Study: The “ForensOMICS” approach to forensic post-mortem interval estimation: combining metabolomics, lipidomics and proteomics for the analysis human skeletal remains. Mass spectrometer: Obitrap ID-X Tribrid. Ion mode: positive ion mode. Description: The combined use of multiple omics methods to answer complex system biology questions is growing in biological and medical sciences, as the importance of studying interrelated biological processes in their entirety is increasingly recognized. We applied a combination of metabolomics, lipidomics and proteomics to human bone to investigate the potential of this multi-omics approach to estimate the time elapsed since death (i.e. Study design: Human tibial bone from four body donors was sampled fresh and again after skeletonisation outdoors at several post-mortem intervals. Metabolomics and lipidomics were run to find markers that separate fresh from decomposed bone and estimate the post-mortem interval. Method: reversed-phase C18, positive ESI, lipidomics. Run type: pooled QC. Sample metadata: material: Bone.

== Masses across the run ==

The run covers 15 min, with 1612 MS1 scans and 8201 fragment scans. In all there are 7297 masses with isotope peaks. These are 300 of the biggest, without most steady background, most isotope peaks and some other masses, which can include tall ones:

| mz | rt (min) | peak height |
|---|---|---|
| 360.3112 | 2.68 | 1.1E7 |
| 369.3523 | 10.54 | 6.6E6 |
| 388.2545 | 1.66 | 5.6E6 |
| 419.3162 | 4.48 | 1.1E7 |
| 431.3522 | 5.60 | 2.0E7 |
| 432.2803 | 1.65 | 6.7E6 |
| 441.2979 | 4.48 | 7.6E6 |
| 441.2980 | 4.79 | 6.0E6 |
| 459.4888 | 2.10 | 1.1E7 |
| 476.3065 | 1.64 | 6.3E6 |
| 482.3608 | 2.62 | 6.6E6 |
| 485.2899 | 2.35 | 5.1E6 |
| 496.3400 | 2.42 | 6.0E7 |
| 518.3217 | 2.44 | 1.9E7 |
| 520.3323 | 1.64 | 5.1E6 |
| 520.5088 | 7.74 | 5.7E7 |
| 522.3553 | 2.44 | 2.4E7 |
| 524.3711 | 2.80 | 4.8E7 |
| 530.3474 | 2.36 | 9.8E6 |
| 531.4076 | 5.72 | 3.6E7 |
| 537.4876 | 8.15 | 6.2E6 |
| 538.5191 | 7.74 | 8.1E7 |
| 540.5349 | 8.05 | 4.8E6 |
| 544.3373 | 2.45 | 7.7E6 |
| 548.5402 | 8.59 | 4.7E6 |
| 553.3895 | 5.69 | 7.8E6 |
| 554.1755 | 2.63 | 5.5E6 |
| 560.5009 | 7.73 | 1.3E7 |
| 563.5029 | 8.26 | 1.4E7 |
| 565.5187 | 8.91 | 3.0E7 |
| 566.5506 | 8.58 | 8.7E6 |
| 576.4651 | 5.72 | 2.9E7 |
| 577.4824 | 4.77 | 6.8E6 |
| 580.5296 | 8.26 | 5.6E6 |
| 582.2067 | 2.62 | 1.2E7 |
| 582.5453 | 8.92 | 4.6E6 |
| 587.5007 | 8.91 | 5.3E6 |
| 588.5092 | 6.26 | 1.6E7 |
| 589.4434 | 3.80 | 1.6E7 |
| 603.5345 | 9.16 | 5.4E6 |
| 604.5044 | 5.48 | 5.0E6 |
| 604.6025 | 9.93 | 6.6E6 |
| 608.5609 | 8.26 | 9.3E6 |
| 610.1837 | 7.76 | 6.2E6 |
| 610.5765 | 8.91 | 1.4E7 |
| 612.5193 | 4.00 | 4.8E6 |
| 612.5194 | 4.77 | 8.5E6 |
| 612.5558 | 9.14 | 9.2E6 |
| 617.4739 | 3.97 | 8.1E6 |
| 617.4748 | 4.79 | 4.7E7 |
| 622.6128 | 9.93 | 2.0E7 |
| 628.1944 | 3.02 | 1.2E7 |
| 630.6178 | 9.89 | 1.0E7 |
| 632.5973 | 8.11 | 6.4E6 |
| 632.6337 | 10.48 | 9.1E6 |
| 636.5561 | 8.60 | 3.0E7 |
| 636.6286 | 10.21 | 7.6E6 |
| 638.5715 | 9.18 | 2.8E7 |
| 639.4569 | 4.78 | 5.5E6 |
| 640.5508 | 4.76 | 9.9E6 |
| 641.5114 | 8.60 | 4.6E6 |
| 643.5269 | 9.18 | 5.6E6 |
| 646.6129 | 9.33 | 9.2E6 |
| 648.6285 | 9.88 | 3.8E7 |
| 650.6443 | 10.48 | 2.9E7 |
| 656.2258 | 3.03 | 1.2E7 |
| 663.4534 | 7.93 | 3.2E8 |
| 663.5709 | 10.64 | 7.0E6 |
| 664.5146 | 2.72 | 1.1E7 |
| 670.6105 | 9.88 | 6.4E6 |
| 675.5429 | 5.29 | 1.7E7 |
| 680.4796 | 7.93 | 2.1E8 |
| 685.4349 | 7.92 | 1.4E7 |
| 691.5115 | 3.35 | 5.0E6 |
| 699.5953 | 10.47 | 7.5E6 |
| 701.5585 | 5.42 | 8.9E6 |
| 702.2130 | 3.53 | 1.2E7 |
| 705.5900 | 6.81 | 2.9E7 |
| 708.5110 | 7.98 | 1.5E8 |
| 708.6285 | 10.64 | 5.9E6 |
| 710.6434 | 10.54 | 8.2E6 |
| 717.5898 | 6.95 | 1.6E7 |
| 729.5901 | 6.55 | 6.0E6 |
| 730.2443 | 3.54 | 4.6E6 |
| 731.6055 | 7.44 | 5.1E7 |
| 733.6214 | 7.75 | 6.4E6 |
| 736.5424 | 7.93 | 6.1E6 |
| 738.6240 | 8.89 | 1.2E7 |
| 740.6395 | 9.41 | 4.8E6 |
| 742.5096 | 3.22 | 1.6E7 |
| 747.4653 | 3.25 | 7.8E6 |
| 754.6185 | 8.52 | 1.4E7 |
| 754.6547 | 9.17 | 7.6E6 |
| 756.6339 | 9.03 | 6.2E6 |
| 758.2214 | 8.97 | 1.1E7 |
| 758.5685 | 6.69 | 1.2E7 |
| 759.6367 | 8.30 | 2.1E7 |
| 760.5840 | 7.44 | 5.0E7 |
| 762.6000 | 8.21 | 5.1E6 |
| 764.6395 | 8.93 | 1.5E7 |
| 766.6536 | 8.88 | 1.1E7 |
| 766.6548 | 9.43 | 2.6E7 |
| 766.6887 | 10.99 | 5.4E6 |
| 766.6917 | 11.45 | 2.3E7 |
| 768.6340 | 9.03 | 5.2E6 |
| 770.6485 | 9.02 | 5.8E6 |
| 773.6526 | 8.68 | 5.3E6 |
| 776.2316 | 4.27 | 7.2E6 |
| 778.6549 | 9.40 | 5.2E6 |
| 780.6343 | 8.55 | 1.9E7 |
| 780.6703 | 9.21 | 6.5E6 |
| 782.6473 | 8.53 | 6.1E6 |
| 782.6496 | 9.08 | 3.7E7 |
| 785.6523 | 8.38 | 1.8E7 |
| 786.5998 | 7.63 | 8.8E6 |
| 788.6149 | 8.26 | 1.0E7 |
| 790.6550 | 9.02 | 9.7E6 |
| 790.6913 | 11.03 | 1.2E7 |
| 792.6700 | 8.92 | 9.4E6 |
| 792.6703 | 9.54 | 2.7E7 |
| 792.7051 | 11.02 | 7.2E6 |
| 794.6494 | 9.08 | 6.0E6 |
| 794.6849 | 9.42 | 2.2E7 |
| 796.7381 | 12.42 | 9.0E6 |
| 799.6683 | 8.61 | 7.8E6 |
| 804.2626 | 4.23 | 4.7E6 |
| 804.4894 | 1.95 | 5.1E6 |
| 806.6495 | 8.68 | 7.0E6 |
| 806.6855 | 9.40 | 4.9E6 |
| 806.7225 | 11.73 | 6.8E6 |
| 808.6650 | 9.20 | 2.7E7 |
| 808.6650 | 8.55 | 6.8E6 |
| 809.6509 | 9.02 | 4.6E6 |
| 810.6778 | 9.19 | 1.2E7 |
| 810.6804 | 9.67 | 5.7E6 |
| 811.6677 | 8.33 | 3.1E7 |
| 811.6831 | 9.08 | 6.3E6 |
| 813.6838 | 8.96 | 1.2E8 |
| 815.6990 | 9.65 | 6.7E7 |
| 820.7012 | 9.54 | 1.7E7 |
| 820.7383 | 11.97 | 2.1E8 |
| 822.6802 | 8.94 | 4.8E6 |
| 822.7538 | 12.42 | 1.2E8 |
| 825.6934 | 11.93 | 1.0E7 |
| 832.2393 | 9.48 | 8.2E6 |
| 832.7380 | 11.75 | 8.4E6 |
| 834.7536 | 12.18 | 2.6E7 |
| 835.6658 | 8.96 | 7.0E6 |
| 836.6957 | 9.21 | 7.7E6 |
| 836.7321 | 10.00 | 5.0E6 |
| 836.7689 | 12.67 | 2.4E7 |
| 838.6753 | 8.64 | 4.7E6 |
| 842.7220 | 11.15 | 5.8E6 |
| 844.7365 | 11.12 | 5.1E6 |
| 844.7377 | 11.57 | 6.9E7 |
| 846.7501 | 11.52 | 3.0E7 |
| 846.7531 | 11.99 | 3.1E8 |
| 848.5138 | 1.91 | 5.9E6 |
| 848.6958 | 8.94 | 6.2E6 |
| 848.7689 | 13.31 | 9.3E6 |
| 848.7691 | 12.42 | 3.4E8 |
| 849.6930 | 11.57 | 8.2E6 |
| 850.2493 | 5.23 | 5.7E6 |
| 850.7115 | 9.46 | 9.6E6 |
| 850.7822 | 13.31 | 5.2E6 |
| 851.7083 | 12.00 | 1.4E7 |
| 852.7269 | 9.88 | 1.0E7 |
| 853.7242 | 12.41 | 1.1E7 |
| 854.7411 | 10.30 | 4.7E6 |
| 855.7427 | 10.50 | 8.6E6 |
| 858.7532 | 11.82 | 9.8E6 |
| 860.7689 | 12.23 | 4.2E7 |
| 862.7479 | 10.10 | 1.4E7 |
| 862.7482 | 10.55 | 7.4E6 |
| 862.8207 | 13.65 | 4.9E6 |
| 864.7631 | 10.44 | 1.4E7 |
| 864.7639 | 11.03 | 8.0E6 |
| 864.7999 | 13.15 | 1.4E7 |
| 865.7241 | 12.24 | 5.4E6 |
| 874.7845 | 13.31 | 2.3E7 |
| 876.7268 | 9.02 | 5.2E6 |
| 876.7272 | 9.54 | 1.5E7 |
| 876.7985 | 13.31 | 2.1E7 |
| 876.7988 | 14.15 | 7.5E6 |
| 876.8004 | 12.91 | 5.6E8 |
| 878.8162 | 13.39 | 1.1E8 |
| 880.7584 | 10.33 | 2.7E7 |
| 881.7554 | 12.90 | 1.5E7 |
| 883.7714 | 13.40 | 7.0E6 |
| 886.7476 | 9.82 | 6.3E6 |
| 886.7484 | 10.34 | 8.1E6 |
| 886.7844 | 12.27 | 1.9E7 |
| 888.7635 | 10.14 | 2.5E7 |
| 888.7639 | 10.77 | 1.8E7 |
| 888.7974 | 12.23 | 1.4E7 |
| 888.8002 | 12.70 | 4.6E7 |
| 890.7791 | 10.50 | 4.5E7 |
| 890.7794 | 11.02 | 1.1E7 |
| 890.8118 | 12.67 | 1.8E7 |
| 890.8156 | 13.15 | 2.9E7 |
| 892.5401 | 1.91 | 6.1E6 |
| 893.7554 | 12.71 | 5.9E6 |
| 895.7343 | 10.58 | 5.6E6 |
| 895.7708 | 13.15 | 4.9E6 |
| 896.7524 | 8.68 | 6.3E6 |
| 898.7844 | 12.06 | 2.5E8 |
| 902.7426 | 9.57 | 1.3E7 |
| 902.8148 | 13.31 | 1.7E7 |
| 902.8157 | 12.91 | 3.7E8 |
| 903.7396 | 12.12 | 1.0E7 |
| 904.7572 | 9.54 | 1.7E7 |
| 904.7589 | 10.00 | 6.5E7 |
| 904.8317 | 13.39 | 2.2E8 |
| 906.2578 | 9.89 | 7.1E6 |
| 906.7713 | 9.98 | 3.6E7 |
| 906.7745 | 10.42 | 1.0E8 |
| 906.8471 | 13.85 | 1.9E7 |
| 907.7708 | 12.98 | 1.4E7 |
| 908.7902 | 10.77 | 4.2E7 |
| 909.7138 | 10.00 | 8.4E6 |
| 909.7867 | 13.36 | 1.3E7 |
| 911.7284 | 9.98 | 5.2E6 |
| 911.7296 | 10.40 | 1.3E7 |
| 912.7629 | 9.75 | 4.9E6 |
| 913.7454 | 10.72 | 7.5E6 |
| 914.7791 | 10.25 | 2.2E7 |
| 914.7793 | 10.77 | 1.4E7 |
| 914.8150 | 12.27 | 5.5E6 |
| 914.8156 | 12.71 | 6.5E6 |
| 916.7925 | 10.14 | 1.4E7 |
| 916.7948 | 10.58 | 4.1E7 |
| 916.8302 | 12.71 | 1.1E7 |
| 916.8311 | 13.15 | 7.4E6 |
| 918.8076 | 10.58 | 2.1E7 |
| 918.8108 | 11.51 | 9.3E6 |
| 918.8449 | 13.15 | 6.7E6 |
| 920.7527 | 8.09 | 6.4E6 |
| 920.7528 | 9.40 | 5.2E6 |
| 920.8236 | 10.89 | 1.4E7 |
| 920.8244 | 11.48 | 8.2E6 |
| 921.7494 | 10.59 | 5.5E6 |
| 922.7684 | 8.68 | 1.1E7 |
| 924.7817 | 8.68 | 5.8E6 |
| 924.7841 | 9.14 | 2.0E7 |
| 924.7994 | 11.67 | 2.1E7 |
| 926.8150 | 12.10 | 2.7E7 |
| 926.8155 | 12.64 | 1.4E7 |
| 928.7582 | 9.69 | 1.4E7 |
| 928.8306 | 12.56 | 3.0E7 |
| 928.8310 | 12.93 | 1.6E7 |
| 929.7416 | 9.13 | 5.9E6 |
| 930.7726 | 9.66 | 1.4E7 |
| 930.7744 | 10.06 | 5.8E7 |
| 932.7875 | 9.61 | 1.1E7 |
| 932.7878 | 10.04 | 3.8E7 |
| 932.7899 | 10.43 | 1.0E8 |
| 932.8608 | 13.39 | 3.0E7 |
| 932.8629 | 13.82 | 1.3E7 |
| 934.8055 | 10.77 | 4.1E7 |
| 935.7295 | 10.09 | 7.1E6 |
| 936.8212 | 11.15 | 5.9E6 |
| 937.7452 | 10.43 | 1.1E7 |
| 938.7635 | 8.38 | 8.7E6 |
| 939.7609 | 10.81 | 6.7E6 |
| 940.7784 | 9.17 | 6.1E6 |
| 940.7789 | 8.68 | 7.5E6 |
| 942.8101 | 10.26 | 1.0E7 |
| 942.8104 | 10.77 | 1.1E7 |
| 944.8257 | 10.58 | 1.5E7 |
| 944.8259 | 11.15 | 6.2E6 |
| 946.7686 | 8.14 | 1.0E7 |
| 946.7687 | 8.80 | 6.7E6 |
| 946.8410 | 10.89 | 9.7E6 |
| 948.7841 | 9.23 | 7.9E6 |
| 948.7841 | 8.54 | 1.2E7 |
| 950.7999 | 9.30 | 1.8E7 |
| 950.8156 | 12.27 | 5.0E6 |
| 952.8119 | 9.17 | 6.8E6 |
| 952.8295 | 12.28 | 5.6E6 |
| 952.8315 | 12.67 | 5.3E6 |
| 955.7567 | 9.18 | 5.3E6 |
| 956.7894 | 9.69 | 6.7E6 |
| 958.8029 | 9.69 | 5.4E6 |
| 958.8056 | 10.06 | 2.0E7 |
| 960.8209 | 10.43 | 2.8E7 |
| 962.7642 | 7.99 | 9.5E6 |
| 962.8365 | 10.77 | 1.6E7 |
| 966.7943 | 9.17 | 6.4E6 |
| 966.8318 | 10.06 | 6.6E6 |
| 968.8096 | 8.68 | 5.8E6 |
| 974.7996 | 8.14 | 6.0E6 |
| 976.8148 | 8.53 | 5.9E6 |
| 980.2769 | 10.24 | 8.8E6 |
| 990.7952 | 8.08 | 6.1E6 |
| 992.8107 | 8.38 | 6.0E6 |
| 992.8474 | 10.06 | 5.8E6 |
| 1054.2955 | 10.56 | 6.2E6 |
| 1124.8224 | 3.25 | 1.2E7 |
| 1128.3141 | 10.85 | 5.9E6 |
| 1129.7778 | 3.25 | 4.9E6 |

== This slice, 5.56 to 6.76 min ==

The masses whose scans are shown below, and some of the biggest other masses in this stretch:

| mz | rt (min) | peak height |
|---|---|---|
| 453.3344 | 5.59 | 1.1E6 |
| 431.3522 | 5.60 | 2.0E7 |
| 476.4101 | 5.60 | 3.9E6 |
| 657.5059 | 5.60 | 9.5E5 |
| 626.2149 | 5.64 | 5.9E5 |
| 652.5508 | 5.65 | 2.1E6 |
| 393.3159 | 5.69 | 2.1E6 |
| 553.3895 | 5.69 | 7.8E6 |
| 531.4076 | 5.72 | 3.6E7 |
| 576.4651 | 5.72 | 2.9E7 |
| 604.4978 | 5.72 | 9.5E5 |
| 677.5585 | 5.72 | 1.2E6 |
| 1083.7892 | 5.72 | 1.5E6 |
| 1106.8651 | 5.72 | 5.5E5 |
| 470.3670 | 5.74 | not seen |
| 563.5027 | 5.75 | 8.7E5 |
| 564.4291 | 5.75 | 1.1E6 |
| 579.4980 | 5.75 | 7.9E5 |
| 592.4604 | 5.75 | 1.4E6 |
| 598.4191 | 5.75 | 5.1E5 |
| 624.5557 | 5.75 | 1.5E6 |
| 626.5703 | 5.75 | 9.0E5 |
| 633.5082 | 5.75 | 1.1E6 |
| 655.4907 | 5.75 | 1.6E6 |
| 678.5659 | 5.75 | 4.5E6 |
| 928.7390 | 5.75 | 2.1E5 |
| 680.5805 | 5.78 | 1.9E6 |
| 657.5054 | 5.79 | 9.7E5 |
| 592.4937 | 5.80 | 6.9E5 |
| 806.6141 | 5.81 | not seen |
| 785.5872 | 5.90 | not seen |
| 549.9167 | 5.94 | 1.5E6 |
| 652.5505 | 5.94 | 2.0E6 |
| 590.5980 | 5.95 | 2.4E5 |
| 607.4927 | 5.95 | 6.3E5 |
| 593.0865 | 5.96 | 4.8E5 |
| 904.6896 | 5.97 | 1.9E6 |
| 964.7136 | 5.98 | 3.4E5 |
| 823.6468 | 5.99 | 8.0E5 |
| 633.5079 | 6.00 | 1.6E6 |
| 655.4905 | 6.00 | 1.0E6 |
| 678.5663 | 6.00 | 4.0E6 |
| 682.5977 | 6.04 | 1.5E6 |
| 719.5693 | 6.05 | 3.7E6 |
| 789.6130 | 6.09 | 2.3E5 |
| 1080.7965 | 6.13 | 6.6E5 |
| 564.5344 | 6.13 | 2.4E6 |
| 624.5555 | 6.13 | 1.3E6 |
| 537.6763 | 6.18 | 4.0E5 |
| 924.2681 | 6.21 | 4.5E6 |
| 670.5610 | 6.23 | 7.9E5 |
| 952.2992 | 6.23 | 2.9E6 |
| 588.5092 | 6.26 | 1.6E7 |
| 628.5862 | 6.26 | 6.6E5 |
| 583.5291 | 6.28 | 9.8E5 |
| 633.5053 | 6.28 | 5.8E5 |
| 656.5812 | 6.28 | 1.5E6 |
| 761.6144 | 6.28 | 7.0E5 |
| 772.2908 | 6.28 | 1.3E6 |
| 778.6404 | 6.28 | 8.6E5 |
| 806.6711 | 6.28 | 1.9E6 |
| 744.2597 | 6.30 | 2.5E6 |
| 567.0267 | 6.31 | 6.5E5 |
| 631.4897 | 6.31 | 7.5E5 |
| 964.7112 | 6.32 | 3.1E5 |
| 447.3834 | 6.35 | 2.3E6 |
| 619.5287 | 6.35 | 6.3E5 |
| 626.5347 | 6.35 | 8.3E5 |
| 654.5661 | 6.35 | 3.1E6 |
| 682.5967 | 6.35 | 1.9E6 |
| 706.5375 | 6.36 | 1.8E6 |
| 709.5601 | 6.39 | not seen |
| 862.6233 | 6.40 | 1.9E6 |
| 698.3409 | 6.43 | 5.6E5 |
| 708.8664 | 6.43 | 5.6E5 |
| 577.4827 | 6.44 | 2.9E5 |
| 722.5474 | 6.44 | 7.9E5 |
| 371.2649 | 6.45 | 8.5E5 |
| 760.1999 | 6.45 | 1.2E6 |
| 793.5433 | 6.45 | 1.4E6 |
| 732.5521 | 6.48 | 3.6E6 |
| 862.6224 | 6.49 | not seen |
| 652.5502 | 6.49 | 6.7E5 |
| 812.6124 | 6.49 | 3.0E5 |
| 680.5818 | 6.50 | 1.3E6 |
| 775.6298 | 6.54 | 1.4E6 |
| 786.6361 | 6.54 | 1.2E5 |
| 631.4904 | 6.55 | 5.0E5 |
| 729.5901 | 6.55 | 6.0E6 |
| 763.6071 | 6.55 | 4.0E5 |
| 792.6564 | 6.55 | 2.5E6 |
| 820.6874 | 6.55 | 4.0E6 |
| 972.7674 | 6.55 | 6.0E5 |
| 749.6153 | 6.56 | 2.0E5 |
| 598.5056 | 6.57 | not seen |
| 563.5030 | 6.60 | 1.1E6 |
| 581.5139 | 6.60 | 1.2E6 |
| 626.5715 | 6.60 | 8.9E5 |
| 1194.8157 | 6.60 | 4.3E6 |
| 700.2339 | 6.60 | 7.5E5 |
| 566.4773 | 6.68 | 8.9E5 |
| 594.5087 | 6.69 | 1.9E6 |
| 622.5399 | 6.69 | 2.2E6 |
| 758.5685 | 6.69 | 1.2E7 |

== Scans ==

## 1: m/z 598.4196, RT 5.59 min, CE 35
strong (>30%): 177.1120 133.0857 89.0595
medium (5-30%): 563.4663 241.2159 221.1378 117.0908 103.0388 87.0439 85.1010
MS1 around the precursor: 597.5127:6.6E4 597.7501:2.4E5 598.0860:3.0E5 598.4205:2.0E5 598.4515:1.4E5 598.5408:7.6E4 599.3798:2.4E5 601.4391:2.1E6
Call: Small ions: 117.0908 C6H13O2+, 103.0388 C4H7O3+, 89.0595 C4H9O2+, 87.0439 C4H7O2+, 85.1010 C6H13+. The spectrum may be mixed.

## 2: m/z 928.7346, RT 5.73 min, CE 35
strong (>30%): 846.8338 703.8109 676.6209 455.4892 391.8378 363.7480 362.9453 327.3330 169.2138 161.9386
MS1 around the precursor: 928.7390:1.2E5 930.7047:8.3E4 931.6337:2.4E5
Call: Tentative composition C58H99NNaO6+. Another ion of the same compound would help confirm this. Some main peaks are unassigned, so the spectrum may be mixed.

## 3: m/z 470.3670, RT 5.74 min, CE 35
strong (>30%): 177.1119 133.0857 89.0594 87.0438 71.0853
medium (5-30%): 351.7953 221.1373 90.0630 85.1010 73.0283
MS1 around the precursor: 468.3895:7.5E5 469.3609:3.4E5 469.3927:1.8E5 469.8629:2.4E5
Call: Tentative composition C23H52NO8+.
Peaks: m/z 221.1373 C10H21O5+ | m/z 89.0594 C4H9O2+ | m/z 87.0438 C4H7O2+ | m/z 85.1010 C6H13+ | m/z 73.0283 C3H5O2+ | m/z 71.0853 C5H11+
Ranked candidates for C23H48O8 [M+NH4]+: CCCCCCCCCOCCOCCOCCOCCOCCOCCOCCO 29% | not listed 71%

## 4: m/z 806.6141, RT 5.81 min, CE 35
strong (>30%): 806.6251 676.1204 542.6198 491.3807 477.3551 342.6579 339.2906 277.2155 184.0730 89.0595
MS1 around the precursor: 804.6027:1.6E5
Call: Small ions: 89.0595 C4H9O2+.

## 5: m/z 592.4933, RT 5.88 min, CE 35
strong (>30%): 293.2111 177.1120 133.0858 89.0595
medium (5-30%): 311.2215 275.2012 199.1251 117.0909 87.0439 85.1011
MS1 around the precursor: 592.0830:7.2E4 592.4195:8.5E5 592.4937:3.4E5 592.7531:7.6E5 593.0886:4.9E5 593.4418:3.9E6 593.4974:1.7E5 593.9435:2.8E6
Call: Tentative composition C36H66NO5+. The spectrum may be mixed.
Peaks: m/z 311.2215 C18H31O4+ | m/z 293.2111 C18H29O3+ | m/z 117.0909 C6H13O2+ | m/z 87.0439 C4H7O2+ | m/z 85.1011 C6H13+

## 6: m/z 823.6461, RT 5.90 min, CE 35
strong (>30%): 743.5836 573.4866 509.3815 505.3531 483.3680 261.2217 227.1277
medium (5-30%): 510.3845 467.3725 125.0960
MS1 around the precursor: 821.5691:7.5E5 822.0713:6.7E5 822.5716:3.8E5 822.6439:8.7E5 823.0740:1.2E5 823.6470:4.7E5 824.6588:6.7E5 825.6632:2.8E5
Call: Small ions: 125.0960 C8H13O+.

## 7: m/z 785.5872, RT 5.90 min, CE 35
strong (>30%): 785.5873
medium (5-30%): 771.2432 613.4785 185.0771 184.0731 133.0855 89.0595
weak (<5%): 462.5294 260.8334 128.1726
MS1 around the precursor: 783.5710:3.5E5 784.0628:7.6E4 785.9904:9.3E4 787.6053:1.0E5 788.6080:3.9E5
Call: Small ions: 89.0595 C4H9O2+.

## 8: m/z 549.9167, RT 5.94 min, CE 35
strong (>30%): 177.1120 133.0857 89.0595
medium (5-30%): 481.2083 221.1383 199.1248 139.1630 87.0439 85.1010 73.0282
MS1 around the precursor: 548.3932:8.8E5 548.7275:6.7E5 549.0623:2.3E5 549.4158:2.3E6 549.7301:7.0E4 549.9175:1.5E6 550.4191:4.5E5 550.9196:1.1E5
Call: Small ions: 89.0595 C4H9O2+, 87.0439 C4H7O2+, 85.1010 C6H13+, 73.0282 C3H5O2+. The spectrum may be mixed.

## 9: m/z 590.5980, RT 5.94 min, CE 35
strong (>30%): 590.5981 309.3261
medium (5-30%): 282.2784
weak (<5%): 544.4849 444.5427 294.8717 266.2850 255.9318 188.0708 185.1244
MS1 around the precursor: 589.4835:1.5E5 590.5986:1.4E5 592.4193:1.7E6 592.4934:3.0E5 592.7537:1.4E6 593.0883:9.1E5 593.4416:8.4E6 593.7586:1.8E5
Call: Tentative formulas, best first: C38H76N3O+ 0.13.

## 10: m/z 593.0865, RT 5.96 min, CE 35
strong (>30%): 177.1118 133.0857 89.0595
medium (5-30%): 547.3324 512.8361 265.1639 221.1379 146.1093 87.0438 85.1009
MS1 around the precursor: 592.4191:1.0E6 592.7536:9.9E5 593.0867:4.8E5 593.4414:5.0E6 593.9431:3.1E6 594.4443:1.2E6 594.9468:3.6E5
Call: Small ions: 89.0595 C4H9O2+, 87.0438 C4H7O2+, 85.1009 C6H13+. The spectrum may be mixed.

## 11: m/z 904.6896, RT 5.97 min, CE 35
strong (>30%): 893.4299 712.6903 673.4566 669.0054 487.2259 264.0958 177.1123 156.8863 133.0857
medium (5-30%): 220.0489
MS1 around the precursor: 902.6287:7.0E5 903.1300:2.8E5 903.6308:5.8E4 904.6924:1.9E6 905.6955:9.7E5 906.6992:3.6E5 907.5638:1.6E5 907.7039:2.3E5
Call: Not annotated.

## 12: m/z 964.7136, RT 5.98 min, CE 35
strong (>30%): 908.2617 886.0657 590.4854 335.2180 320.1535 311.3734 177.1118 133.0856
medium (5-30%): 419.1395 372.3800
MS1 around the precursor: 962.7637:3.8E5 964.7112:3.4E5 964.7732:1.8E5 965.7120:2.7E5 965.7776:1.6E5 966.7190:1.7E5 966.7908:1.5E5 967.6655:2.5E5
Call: Unassigned.

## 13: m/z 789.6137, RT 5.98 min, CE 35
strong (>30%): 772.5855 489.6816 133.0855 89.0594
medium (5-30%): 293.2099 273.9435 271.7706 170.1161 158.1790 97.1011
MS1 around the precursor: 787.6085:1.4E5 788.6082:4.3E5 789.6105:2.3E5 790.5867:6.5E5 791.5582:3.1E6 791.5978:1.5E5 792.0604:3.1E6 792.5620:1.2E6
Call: Tentative composition C40H86NO13+. What was isolated is the M+1 isotope of that ion.

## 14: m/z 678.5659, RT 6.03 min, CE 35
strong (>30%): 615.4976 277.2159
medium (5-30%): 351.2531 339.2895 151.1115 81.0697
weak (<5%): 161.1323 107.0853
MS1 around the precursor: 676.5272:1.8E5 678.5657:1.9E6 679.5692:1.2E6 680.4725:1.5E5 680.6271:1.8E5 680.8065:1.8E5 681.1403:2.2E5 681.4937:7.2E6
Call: Likely formula C41H72O6 ([M+NH4]+, ion C41H76NO6+). Likely class: Glycerolipids.
Peaks: m/z 615.4976 C39H67O5+ | m/z 351.2531 C21H35O4+ | m/z 339.2895 C21H39O3+ | m/z 277.2159 C18H29O2+ | m/z 161.1323 C12H17+ | m/z 151.1115 C10H15O+ | m/z 107.0853 C8H11+ | m/z 81.0697 C6H9+

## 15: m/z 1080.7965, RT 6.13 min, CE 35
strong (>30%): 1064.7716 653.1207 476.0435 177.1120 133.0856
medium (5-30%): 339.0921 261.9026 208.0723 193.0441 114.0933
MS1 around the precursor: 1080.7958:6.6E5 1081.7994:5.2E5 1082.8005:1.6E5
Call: Tentative composition C54H114NO19+. The call may need more than this one scan.
Peaks: m/z 339.0921 C12H19O11+ | m/z 208.0723 C11H12O4+•
Ranked candidates for C54H110O19 [M+NH4]+: CCCCCCCCCCCCCCCCCCOCCOCCOCCOCCOCCOCCOCCOCCOCCOCCOCCOCCOCCOCCOCCOCCOCCOCCO 24% | not listed 76%

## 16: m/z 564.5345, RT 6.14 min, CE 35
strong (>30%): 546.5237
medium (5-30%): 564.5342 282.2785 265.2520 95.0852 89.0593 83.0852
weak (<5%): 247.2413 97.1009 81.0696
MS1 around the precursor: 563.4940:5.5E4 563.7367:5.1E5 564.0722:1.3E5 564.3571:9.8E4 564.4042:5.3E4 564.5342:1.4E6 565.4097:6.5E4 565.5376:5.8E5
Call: Ion formula C36H70NO3+; adduct and structure open.
Peaks: m/z 564.5342 precursor | m/z 546.5237 C36H68NO2+ (H2O lost) | m/z 282.2785 C18H36NO+ | m/z 265.2520 C18H33O+ | m/z 247.2413 C18H31+ | m/z 97.1009 C7H13+ | m/z 95.0852 C7H11+ | m/z 83.0852 C6H11+ | m/z 81.0696 C6H9+

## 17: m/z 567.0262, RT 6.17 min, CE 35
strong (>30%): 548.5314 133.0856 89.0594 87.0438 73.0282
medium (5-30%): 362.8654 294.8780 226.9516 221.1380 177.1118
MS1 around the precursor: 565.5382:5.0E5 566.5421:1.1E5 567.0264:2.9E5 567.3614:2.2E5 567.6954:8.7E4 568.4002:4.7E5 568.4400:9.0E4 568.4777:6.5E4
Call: Small ions: 89.0594 C4H9O2+, 87.0438 C4H7O2+, 73.0282 C3H5O2+. The spectrum may be mixed.

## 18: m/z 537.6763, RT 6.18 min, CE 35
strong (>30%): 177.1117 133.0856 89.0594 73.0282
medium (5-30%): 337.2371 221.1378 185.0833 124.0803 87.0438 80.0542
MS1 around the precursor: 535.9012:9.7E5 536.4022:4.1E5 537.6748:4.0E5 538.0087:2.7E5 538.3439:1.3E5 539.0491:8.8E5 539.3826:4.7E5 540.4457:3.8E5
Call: Small ions: 89.0594 C4H9O2+, 87.0438 C4H7O2+, 73.0282 C3H5O2+.

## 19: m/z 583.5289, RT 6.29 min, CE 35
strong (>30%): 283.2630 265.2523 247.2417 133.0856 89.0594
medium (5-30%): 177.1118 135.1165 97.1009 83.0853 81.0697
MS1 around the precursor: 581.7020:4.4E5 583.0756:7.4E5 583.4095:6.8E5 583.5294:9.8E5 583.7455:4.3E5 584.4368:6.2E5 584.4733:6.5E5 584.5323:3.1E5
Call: Likely formula C36H70O5 ([M+H]+, ion C36H71O5+).
Peaks: m/z 283.2630 C18H35O2+ | m/z 265.2523 C18H33O+ | m/z 247.2417 C18H31+ | m/z 135.1165 C10H15+ | m/z 97.1009 C7H13+ | m/z 83.0853 C6H11+ | m/z 81.0697 C6H9+

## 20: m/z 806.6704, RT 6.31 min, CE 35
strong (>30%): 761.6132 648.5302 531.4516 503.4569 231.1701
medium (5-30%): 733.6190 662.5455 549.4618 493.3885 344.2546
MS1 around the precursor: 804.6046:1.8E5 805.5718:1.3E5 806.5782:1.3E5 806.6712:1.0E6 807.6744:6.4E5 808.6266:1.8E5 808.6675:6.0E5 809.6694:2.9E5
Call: Precursor loses C2H7N to 761.6132.

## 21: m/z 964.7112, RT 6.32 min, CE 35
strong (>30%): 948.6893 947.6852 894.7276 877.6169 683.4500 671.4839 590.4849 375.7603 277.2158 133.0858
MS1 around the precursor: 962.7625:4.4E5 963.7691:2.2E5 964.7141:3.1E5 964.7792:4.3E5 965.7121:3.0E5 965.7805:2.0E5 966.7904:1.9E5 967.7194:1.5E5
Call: Precursor loses NH3 to 947.6852. The spectrum may be mixed.

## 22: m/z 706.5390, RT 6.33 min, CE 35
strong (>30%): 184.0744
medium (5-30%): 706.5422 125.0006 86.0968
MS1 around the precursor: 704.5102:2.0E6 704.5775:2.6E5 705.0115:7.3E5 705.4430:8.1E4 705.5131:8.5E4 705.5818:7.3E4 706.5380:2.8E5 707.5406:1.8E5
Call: Likely formula C38H76NO8P ([M+H]+, ion C38H77NO8P+). Likely class: Glycerophospholipids.
Peaks: m/z 706.5422 precursor | m/z 86.0968 C5H12N+

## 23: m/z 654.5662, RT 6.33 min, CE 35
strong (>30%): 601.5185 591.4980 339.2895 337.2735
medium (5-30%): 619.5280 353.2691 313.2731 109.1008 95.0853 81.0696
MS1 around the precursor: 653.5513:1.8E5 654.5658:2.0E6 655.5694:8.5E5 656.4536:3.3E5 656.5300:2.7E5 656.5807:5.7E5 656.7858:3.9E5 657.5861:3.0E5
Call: Ion formula C39H76NO6+; adduct and structure open.
Peaks: m/z 619.5280 C39H71O5+ (H2O + NH3 lost) | m/z 601.5185 C39H69O4+ (2 H2O + NH3 lost) | m/z 591.4980 C37H67O5+ | m/z 353.2691 C21H37O4+ | m/z 339.2895 C21H39O3+ | m/z 337.2735 C21H37O3+ | m/z 313.2731 C19H37O3+ | m/z 109.1008 C8H13+ | m/z 95.0853 C7H11+ | m/z 81.0696 C6H9+

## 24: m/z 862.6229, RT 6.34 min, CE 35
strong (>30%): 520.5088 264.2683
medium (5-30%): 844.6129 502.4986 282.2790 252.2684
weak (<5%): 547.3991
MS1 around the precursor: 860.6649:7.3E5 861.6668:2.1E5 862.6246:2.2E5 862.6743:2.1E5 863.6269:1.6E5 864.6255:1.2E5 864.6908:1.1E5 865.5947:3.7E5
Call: Hex2Cer 18:1;O2/16:0, C46H87NO13, [M+H]+ (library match). Double-bond positions are not determined. Belongs to dihexosylceramide.
Peaks: m/z 520.5088 C34H66NO2+ | m/z 502.4986 C34H64NO+ | m/z 282.2790 C18H36NO+ | m/z 264.2683 C18H34N+ | m/z 252.2684 C17H34N+

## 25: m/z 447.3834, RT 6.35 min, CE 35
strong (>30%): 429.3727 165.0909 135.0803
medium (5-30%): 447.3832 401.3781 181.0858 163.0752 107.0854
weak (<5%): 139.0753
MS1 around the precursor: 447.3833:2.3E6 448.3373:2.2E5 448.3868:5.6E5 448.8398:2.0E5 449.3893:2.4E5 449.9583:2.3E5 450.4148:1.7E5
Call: Ion formula C29H51O3+; adduct and structure open. Likely class: Prenol lipids.
Peaks: m/z 447.3832 precursor | m/z 429.3727 C29H49O2+ (H2O lost) | m/z 401.3781 C28H49O+ (CH2O2 lost) | m/z 181.0858 C10H13O3+ | m/z 165.0909 C10H13O2+ | m/z 163.0752 C10H11O2+ | m/z 139.0753 C8H11O2+ | m/z 135.0803 C9H11O+ | m/z 107.0854 C8H11+

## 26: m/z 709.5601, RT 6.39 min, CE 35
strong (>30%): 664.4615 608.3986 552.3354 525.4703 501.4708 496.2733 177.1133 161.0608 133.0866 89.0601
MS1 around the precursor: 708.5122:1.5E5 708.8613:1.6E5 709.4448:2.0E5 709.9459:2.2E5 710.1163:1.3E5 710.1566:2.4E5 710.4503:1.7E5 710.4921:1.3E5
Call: Small ions: 89.0601 C4H9O2+.

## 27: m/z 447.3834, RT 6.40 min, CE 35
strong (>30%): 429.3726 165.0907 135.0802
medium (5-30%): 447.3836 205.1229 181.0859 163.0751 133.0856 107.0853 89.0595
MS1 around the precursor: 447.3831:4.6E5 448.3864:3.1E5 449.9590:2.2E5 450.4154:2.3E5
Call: Ion formula C29H51O3+; adduct and structure open. Likely class: Prenol lipids.
Peaks: m/z 447.3836 precursor | m/z 429.3726 C29H49O2+ (H2O lost) | m/z 181.0859 C10H13O3+ | m/z 165.0907 C10H13O2+ | m/z 163.0751 C10H11O2+ | m/z 135.0802 C9H11O+ | m/z 107.0853 C8H11+

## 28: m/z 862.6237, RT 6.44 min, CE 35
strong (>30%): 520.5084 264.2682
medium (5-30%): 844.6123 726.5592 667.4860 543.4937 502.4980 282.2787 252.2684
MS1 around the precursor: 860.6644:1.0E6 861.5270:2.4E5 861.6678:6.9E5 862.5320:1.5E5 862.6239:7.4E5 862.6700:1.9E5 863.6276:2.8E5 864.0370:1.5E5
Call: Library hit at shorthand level: Hex2Cer 18:1;O2/16:0 | C46H87NO13 | [M+H]+. Belongs to dihexosylceramide.
Peaks: m/z 520.5084 C34H66NO2+ | m/z 502.4980 C34H64NO+ | m/z 282.2787 C18H36NO+ | m/z 264.2682 C18H34N+ | m/z 252.2684 C17H34N+

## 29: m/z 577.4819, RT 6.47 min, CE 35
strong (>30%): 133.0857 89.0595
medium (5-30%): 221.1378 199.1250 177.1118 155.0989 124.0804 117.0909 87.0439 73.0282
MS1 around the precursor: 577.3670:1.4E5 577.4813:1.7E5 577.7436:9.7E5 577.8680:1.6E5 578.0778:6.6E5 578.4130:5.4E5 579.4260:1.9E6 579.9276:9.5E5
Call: Tentative composition C36H65O5+. Another ion of the same compound would help confirm this. The spectrum may be mixed.
Peaks: m/z 117.0909 C6H13O2+ | m/z 87.0439 C4H7O2+ | m/z 73.0282 C3H5O2+

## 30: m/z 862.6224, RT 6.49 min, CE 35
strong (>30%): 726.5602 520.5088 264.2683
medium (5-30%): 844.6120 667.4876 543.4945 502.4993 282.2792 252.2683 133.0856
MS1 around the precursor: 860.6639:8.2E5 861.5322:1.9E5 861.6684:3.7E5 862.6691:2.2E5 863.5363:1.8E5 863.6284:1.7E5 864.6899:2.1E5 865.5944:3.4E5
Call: Likely formula C46H87NO13 ([M+H]+, ion C46H88NO13+). Likely class: Sphingolipids.
Peaks: m/z 844.6120 C46H86NO12+ (H2O lost) | m/z 726.5602 C42H78O9+• | m/z 520.5088 C34H66NO2+ | m/z 282.2792 C18H36NO+ | m/z 264.2683 C18H34N+ | m/z 252.2683 C17H34N+

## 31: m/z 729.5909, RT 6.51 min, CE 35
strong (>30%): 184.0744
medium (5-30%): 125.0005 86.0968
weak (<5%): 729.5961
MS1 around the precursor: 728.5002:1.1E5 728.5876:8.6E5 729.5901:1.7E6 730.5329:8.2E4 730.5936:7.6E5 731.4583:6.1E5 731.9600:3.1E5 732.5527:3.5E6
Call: [M+H]+ of SM 36:2;O2, C41H81N2O6P.
Peaks: m/z 729.5961 precursor | m/z 125.0005 C2H6O4P+ | m/z 86.0968 C5H12N+

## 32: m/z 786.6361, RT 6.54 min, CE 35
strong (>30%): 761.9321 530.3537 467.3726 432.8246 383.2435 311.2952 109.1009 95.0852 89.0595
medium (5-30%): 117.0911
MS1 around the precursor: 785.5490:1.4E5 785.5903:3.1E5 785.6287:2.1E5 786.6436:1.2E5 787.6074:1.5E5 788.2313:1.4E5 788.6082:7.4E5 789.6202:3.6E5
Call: Small ions: 117.0911 C6H13O2+, 109.1009 C8H13+, 95.0852 C7H11+, 89.0595 C4H9O2+.

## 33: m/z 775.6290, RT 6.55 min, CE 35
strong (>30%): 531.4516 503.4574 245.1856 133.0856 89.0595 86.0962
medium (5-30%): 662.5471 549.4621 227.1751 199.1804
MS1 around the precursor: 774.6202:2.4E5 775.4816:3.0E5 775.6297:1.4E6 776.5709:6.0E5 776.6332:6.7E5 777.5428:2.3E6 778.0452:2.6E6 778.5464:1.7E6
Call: Likely formula C45H82N4O6 ([M+H]+, ion C45H83N4O6+).
Peaks: m/z 549.4621 C33H61N2O4+ | m/z 531.4516 C33H59N2O3+ | m/z 503.4574 C32H59N2O2+ | m/z 245.1856 C12H25N2O3+ | m/z 227.1751 C12H23N2O2+ | m/z 199.1804 C11H23N2O+ | m/z 86.0962 C5H12N+

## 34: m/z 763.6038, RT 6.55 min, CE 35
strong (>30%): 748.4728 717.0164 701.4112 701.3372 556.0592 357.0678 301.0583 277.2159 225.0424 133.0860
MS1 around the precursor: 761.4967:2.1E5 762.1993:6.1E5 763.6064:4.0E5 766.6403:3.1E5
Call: Unassigned.

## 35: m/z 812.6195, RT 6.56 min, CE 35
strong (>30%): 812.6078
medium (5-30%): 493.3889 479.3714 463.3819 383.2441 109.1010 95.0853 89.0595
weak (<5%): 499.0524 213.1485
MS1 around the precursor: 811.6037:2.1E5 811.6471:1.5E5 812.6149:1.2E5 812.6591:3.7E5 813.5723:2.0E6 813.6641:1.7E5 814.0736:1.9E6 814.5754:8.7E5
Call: Small ions: 109.1010 C8H13+, 95.0853 C7H11+, 89.0595 C4H9O2+. The spectrum may be mixed.

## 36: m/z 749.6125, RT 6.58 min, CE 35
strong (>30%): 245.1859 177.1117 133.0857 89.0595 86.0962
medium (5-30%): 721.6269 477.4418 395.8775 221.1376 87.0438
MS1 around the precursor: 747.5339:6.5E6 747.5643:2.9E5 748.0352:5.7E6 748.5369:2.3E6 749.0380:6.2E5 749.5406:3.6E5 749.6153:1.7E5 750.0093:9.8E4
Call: Small ions: 89.0595 C4H9O2+, 87.0438 C4H7O2+, 86.0962 C5H12N+. The spectrum may be mixed.

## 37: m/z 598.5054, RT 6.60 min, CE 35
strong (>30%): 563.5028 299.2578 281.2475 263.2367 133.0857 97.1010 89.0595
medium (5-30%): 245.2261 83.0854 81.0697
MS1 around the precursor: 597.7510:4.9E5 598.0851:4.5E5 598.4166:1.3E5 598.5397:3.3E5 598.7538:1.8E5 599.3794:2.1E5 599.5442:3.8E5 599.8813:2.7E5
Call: Small ions: 97.1010 C7H13+, 89.0595 C4H9O2+, 83.0854 C6H11+, 81.0697 C6H9+.

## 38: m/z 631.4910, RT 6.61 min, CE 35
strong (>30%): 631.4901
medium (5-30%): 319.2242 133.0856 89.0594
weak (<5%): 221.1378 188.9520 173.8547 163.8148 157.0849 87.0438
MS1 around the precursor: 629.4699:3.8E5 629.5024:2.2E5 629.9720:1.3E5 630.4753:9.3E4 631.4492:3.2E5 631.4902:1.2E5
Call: Tentative composition C37H68NaO6+. The spectrum may be mixed.
Peaks: m/z 631.4901 precursor | m/z 319.2242 C18H32NaO3+ | m/z 157.0849 C8H13O3+ | m/z 87.0438 C4H7O2+

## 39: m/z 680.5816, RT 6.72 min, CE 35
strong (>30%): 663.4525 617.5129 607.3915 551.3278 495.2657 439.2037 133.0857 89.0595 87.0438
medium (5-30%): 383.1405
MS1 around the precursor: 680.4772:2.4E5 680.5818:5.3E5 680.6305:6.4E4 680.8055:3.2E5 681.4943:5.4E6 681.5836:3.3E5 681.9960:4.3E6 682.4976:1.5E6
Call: Tentative composition C41H78NO6+. Some main peaks are unassigned, so the spectrum may be mixed. The spectrum may be mixed.

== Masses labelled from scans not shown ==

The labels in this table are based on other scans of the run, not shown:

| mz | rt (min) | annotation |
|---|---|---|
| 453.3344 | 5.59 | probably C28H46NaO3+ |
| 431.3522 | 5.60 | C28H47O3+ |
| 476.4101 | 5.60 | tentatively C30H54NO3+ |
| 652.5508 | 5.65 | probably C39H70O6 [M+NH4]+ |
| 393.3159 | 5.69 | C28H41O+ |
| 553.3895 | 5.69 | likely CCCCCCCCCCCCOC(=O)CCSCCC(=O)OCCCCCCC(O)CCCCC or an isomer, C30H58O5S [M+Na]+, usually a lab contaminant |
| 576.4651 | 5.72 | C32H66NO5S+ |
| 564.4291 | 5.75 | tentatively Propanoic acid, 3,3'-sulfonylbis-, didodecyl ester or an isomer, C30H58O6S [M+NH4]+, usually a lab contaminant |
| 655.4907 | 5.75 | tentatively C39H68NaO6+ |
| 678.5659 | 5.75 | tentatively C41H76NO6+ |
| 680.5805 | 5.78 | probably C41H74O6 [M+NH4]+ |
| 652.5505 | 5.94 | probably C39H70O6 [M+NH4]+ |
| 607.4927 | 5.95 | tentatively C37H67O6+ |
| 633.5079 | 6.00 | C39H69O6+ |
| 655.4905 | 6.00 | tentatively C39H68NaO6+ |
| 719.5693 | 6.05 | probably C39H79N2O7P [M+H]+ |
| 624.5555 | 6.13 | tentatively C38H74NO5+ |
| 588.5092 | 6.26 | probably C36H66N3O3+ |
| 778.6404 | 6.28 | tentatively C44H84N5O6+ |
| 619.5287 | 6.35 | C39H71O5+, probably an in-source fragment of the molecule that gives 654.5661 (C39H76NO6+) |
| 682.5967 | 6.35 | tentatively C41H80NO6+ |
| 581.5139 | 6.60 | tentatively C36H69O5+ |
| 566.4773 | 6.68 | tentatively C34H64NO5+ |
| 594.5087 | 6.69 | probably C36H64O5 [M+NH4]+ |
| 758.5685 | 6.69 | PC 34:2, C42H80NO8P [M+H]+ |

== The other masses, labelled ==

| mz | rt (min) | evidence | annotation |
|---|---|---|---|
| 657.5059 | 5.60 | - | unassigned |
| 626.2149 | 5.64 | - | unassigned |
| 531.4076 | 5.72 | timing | probably [M+H]+ of the molecule that gives 553.3895 (likely CCCCCCCCCCCCOC(=O)CCSCCC(=O)OCCCCCCC(O)CCCCC or an isomer), usually a lab contaminant |
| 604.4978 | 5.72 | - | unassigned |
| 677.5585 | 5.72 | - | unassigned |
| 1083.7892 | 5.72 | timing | probably [2M+Na]+ of the molecule that gives 553.3895 (likely CCCCCCCCCCCCOC(=O)CCSCCC(=O)OCCCCCCC(O)CCCCC or an isomer), usually a lab contaminant |
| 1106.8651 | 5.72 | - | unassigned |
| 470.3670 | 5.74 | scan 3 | tentatively C23H52NO8+ (not in the survey scan, so doubtful) |
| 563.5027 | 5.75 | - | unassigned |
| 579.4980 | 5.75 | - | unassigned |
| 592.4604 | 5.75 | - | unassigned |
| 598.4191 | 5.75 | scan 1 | unassigned |
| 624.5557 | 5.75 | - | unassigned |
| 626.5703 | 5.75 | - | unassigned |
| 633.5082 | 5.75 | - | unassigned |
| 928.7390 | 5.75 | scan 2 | tentatively C58H99NNaO6+ (the spectrum may be mixed) |
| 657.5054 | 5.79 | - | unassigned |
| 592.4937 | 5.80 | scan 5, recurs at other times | tentatively C36H66NO5+ (the spectrum may be mixed) (perhaps background, or a peak's tail) |
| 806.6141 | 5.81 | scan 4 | unassigned |
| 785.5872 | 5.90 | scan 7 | unassigned |
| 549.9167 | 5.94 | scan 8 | unassigned |
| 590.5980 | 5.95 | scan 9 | unassigned |
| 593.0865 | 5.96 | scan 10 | unassigned |
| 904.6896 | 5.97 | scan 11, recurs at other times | unassigned (perhaps background, or a peak's tail) |
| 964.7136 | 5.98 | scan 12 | unassigned |
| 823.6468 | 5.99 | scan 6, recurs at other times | unassigned (perhaps background, or a peak's tail) |
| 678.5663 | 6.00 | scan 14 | probably C41H72O6 [M+NH4]+ |
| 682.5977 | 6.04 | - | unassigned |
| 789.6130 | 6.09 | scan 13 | perhaps an isotope peak of C40H86NO13+ |
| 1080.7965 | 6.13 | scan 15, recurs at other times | tentatively C54H114NO19+ (perhaps background, or a peak's tail) |
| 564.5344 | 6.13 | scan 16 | C36H70NO3+ |
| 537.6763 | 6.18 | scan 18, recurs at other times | unassigned (perhaps background, or a peak's tail) |
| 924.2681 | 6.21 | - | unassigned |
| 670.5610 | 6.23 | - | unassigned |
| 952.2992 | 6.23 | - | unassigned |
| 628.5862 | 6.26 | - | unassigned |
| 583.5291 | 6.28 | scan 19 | probably C36H70O5 [M+H]+ |
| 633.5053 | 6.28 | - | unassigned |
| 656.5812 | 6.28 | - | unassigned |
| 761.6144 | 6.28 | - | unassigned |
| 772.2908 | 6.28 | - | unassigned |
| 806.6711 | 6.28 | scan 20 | unassigned |
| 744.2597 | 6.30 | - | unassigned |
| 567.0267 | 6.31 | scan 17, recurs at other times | unassigned (perhaps background, or a peak's tail) |
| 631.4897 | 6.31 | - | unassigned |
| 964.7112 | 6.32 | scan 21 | unassigned |
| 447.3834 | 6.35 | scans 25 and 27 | C29H51O3+ |
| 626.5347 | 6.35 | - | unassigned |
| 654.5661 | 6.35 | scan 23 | C39H76NO6+ |
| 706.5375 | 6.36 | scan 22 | probably C38H76NO8P [M+H]+ |
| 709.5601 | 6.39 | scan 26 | unassigned |
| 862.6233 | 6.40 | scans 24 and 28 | putatively Hex2Cer 18:1;O2/16:0, C46H87NO13 [M+H]+ |
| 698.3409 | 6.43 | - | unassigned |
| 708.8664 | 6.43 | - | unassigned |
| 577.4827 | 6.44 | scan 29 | tentatively C36H65O5+ (the spectrum may be mixed) |
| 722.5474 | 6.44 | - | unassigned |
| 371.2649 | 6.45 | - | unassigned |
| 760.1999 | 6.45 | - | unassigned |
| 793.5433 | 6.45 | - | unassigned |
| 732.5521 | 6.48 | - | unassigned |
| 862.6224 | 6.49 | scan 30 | probably C46H87NO13 [M+H]+ (not in the survey scan, so doubtful) |
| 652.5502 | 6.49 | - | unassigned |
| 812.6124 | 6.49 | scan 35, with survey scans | probably an isotope peak of 811.6043 |
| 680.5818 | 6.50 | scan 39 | tentatively C41H78NO6+ (the spectrum may be mixed) |
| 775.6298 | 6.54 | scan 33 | probably C45H82N4O6 [M+H]+ |
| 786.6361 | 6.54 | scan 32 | unassigned |
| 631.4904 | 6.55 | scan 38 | tentatively C37H68NaO6+ (the spectrum may be mixed) |
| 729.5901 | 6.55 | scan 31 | SM 36:2;O2, C41H81N2O6P [M+H]+ |
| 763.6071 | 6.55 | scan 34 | unassigned |
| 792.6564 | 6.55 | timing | probably [M+NH4]+ of the molecule that gives 775.6298 (C45H82N4O6) |
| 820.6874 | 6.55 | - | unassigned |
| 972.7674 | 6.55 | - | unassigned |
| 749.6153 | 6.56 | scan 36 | unassigned |
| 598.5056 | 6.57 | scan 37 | unassigned |
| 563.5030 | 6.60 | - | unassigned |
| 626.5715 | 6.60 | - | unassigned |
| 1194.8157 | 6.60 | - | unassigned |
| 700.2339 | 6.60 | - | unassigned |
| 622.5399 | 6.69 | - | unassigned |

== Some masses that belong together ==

- At 5.69 min, 3 masses probably come from one molecule, likely CCCCCCCCCCCCOC(=O)CCSCCC(=O)OCCCCCCC(O)CCCCC or an isomer (C30H58O5S), usually a lab contaminant: 553.3895 [M+Na]+, 531.4076 [M+H]+ and 1083.7892 [2M+Na]+.
- At 6.54 min, 2 masses probably come from one molecule, C45H82N4O6: 775.6298 [M+H]+ and 792.6564 [M+NH4]+.